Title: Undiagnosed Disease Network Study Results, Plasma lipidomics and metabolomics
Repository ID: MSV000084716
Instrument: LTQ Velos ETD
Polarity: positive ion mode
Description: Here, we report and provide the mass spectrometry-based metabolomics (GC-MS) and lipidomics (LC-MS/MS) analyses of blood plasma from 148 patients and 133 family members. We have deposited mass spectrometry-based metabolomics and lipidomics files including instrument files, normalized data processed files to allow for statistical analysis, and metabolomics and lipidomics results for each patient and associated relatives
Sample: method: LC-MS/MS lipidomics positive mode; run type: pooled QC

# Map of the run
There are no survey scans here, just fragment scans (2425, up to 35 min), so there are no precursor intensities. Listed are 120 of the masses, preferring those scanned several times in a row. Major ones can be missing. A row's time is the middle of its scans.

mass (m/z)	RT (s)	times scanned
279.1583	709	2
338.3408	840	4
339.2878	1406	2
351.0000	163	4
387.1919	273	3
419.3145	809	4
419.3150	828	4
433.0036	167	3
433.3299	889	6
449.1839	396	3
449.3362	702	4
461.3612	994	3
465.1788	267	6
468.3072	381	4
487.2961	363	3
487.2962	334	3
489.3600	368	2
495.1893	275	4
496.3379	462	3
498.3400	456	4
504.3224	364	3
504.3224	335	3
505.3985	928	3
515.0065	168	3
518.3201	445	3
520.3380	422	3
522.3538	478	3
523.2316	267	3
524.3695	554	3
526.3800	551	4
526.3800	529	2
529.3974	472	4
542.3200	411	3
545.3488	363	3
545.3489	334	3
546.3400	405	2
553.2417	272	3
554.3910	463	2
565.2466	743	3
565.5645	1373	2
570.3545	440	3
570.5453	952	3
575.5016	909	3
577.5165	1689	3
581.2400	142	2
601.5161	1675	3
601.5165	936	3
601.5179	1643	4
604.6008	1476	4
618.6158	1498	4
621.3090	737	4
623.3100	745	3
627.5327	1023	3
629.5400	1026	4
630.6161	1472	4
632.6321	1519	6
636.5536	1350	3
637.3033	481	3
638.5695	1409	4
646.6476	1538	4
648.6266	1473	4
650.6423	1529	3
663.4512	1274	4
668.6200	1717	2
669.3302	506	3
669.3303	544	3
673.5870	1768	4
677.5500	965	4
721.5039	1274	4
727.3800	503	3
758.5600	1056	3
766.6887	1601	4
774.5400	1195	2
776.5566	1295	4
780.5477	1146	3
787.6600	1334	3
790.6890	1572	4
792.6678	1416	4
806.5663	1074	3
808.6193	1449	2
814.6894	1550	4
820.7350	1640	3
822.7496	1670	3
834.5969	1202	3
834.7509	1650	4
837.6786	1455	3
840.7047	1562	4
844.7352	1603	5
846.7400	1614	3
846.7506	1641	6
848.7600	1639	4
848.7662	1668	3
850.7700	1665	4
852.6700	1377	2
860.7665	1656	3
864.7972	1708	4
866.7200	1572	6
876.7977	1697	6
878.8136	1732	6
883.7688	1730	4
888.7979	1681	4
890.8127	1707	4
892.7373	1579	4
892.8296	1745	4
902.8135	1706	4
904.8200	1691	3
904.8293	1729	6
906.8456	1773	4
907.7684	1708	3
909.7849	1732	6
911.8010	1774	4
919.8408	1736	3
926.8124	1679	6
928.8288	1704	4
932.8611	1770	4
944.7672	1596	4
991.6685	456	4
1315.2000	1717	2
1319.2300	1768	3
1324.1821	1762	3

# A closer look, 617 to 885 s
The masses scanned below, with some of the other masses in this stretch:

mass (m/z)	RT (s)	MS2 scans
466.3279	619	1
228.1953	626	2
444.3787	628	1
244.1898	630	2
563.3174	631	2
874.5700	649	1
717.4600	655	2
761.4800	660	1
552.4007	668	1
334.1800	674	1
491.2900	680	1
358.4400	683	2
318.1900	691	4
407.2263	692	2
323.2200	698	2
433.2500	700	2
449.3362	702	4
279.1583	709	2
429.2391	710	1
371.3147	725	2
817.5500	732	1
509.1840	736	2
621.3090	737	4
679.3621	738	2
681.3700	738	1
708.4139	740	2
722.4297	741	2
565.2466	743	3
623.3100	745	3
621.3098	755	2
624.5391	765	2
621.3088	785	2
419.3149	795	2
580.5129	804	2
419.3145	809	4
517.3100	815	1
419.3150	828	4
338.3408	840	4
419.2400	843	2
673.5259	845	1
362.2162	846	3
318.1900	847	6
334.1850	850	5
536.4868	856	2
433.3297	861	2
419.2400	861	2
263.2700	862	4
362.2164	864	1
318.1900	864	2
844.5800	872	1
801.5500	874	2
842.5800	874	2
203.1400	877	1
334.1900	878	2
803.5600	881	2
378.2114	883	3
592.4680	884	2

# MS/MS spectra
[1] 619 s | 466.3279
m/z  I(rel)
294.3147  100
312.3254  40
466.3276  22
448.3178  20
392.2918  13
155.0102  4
Ion C23H49NO6P+, likely [M+H]+ of C23H48NO6P; structure open. Confidence 0.98. Likely class: Glycerophospholipids.
Assigned peaks: 294.3147 = C20H40N+; 312.3254 = C20H42NO+; 392.2918 = C20H43NO4P+; 448.3178 = C23H47NO5P+; 466.3276 = precursor

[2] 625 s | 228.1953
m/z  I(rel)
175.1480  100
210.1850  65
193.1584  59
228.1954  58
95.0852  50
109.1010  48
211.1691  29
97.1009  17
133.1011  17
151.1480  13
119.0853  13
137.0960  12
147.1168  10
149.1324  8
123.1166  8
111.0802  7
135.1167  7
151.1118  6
Composition C13H26NO2+; not identified further. Confidence 1.00. Likely class: Fatty Acyls.
Assigned peaks: 95.0852 = C7H11+; 97.1009 = C7H13+; 109.1010 = C8H13+; 111.0802 = C7H11O+; 119.0853 = C9H11+; 123.1166 = C9H15+; 133.1011 = C10H13+; 135.1167 = C10H15+; 147.1168 = C11H15+; 149.1324 = C11H17+; 151.1118 = C10H15O+; 151.1480 = C11H19+; 175.1480 = C13H19+; 193.1584 = C13H21O+; 210.1850 = C13H24NO+; 211.1691 = C13H23O2+; 228.1954 = precursor

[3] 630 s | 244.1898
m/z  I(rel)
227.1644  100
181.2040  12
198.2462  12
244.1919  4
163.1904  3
Composition C13H26NO3+; not identified further. Confidence 0.91.
Assigned peaks: 227.1644 = C13H23O3+; 244.1919 = precursor

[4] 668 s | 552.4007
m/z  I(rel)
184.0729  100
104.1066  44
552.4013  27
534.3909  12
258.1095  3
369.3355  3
Lipid: LPC 20:0 (C28H58NO7P, [M+H]+).
Assigned peaks: 104.1066 = C5H14NO+; 184.0729 = C5H15NO4P+; 534.3909 = C28H57NO6P+; 552.4013 = precursor

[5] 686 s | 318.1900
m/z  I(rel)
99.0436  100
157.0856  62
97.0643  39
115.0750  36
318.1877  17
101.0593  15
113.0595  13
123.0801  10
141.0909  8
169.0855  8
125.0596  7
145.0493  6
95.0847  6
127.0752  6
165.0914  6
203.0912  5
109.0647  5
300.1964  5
Composition C15H28NO6+; not identified further. Confidence 0.99.
Assigned peaks: 95.0847 = C7H11+; 97.0643 = C6H9O+; 99.0436 = C5H7O2+; 101.0593 = C5H9O2+; 109.0647 = C7H9O+; 113.0595 = C6H9O2+; 115.0750 = C6H11O2+; 123.0801 = C8H11O+; 125.0596 = C7H9O2+; 127.0752 = C7H11O2+; 141.0909 = C8H13O2+; 145.0493 = C6H9O4+; 157.0856 = C8H13O3+; 165.0914 = C10H13O2+; 169.0855 = C9H13O3+; 203.0912 = C9H15O5+; 318.1877 = precursor

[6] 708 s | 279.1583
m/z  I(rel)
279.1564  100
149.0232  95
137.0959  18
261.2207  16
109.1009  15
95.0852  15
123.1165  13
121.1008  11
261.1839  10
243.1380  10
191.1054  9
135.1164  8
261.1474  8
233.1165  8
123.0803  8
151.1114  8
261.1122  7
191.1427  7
Composition C16H23O4+; not identified further. Confidence 1.00. Likely class: Benzene and substituted derivatives.
Assigned peaks: 95.0852 = C7H11+; 109.1009 = C8H13+; 121.1008 = C9H13+; 123.0803 = C8H11O+; 123.1165 = C9H15+; 135.1164 = C10H15+; 137.0959 = C9H13O+; 149.0232 = C8H5O3+; 151.1114 = C10H15O+; 191.1054 = C12H15O2+; 191.1427 = C13H19O+; 233.1165 = C14H17O3+; 243.1380 = C16H19O2+; 261.1474 = C16H21O3+; 279.1564 = precursor

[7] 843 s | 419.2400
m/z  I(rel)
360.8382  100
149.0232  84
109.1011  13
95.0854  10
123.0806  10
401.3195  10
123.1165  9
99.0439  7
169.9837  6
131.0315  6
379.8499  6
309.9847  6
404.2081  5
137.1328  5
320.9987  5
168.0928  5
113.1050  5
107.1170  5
Ion formula probably C22H36NaO6+. This scan alone may not settle the call. Confidence 0.67.
Assigned peaks: 95.0854 = C7H11+; 99.0439 = C5H7O2+; 109.1011 = C8H13+; 123.0806 = C8H11O+; 123.1165 = C9H15+; 131.0315 = C3H8NaO4+; 137.1328 = C10H17+; 149.0232 = C8H5O3+

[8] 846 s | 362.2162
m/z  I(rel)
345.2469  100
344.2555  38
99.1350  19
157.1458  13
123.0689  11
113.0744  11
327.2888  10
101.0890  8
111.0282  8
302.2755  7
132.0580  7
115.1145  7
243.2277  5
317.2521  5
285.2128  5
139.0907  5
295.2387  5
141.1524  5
Composition C17H32NO7+; not identified further. This scan alone may not settle the call.

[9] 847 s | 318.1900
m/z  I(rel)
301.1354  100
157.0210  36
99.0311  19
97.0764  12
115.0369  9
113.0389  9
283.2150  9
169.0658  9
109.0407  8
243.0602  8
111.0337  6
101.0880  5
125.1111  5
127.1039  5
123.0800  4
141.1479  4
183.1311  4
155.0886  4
Composition C15H28NO6+; not identified further. This scan alone may not settle the call. Some main peaks are unassigned, so the spectrum may be mixed.

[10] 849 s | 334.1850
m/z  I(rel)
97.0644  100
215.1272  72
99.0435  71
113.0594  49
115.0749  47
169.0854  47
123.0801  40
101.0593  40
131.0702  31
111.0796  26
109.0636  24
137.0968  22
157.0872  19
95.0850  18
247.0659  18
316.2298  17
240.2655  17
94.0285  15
Ion formula probably C15H28NO7+. The call may need more than this one scan. Confidence 0.80.
Assigned peaks: 95.0850 = C7H11+; 97.0644 = C6H9O+; 99.0435 = C5H7O2+; 101.0593 = C5H9O2+; 109.0636 = C7H9O+; 111.0796 = C7H11O+; 113.0594 = C6H9O2+; 115.0749 = C6H11O2+; 123.0801 = C8H11O+; 131.0702 = C6H11O3+; 157.0872 = C11H11N+•; 169.0854 = C9H13O3+; 215.1272 = C11H19O4+

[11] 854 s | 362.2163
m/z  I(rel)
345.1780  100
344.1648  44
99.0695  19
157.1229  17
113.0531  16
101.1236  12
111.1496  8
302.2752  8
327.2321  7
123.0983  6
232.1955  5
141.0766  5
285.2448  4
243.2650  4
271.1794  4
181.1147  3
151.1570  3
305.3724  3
Composition C17H32NO7+; not identified further. This scan alone may not settle the call.

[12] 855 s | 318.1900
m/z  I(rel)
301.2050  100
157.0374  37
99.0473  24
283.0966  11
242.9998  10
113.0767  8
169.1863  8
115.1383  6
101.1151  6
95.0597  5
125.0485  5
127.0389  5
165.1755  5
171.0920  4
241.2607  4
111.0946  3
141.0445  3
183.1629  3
Composition C15H28NO6+; not identified further. This scan alone may not settle the call. Some main peaks are unassigned, so the spectrum may be mixed.

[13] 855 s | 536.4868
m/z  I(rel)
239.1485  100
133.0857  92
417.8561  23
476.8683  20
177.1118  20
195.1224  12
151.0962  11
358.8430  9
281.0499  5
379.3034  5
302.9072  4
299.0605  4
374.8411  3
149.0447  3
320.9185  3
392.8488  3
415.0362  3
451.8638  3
Small ions: 151.0962 C6H15O4+, 133.0857 C6H13O3+.

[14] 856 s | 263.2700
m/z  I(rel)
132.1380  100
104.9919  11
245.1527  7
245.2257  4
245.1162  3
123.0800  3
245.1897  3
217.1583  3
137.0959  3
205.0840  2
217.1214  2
Ion formula probably C14H35N2O2+. Confidence 0.74.
Assigned peaks: 132.1380 = C7H18NO+

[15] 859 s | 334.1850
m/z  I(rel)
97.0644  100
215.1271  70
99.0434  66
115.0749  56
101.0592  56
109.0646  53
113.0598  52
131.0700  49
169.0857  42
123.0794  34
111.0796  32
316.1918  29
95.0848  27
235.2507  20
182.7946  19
Ion formula probably C15H28NO7+. The call may need more than this one scan. Confidence 0.81.
Assigned peaks: 95.0848 = C7H11+; 97.0644 = C6H9O+; 99.0434 = C5H7O2+; 101.0592 = C5H9O2+; 109.0646 = C7H9O+; 111.0796 = C7H11O+; 113.0598 = C6H9O2+; 115.0749 = C6H11O2+; 123.0794 = C8H11O+; 131.0700 = C6H11O3+; 169.0857 = C9H13O3+; 215.1271 = C11H19O4+

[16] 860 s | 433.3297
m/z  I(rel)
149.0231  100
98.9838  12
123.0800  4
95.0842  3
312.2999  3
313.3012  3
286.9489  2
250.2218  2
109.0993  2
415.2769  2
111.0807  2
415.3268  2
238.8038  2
Ion C27H45O4+, likely [M+H]+ of C27H44O4; structure open. Confidence 0.74. Likely class: Benzene and substituted derivatives. This scan alone may not settle the call.
Assigned peaks: 123.0800 = C8H11O+; 149.0231 = C8H5O3+

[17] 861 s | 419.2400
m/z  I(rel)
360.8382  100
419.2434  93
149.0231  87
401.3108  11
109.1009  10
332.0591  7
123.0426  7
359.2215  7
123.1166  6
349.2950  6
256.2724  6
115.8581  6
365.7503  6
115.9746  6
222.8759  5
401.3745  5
Small ions: 123.1166 C9H15+, 109.1009 C8H13+.

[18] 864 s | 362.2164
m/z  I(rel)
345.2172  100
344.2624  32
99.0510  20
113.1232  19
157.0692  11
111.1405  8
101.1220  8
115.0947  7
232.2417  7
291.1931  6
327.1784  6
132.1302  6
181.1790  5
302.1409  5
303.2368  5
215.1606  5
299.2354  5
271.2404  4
Composition C17H32NO7+; not identified further. This scan alone may not settle the call.

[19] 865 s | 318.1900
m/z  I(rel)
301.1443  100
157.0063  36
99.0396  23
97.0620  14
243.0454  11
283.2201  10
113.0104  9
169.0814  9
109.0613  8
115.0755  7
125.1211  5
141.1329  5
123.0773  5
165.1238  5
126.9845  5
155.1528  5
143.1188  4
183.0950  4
Composition C15H28NO6+; not identified further. This scan alone may not settle the call. Some main peaks are unassigned, so the spectrum may be mixed.

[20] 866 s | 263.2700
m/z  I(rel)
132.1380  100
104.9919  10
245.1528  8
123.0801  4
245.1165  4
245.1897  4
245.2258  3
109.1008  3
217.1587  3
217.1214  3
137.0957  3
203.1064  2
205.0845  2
Ion formula probably C14H35N2O2+. Confidence 0.74.
Assigned peaks: 132.1380 = C7H18NO+

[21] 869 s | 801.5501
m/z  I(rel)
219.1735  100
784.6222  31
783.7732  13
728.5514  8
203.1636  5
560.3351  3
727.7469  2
Ion formula probably C48H73N4O6+. Confidence 0.61.
Assigned peaks: 203.1636 = C11H23O3+; 219.1735 = C15H23O+
Candidates for C48H69N3O6 [M+NH4]+, with the chance of each: 22% Irganox 3114, CC(C)(C)c1cc(Cn2c(=O)n(Cc3cc(C(C)(C)C)c(O)c(C(C)(C)C)c3)c(=O)n(Cc3cc(C(C)(C)C)c(O)c(C(C)(C)C)c3)c2=O)cc(C(C)(C)C)c1O; 78% something else

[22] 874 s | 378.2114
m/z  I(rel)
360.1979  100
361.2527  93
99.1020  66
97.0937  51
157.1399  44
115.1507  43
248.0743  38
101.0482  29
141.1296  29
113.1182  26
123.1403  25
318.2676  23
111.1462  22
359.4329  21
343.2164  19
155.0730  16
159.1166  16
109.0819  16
Small ions: 159.1166 C12H15+.

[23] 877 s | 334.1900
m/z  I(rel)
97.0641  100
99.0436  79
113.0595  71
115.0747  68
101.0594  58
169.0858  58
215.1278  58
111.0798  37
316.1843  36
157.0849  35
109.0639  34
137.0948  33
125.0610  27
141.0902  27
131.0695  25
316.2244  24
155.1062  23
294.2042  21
Small ions: 155.1062 C9H15O2+, 113.0595 C6H9O2+, 101.0594 C5H9O2+.

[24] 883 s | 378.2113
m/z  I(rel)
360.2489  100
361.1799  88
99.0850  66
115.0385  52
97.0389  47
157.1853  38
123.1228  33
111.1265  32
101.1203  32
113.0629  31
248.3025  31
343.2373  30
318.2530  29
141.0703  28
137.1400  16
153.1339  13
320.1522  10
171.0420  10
Small ions: 115.0385 C5H7O3+, 97.0389 C4H5N2O+.

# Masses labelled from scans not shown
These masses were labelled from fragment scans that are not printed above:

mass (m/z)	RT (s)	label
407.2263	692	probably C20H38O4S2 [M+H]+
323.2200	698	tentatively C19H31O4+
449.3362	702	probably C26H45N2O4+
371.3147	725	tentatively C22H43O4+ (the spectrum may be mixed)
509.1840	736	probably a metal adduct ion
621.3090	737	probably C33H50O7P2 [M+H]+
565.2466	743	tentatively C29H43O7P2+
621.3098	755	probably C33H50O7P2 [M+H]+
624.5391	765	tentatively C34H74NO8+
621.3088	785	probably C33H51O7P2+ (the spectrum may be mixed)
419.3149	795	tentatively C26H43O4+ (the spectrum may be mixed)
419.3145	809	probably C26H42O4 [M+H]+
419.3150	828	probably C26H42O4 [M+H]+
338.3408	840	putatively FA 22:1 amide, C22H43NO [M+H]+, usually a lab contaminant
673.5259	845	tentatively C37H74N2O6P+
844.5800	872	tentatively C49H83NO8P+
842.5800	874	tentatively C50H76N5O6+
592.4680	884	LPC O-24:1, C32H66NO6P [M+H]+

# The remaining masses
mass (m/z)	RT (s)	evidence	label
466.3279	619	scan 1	probably C23H48NO6P [M+H]+
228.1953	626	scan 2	C13H26NO2+
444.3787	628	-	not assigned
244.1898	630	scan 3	C13H26NO3+
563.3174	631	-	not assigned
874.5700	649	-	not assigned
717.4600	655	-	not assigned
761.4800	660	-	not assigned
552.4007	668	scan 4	LPC 20:0, C28H58NO7P [M+H]+
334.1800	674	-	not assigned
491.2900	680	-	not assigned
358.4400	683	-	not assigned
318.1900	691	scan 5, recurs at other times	C15H28NO6+ (perhaps background, or a peak's tail)
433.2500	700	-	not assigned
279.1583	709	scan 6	C16H23O4+
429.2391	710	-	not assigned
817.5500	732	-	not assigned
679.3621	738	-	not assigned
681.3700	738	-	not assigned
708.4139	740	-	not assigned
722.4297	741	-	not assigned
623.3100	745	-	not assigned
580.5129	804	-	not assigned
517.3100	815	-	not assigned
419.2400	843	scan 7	tentatively C22H36NaO6+
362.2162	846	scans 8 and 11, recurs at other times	probably C17H32NO7+ (perhaps background, or a peak's tail)
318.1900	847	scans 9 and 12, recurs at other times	probably C15H28NO6+ (the spectrum may be mixed) (perhaps background, or a peak's tail)
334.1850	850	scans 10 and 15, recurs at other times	tentatively C15H28NO7+ (perhaps background, or a peak's tail)
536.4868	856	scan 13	not assigned
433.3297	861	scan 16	probably C27H44O4 [M+H]+
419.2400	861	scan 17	not assigned
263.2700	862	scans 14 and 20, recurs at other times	tentatively C14H35N2O2+ (perhaps background, or a peak's tail)
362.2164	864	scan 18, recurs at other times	probably C17H32NO7+ (perhaps background, or a peak's tail)
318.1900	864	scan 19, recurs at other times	probably C15H28NO6+ (the spectrum may be mixed) (perhaps background, or a peak's tail)
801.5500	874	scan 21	tentatively C48H73N4O6+
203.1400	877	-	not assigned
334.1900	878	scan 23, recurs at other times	not assigned (perhaps background, or a peak's tail)
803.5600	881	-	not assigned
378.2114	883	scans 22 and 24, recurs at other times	not assigned (perhaps background, or a peak's tail)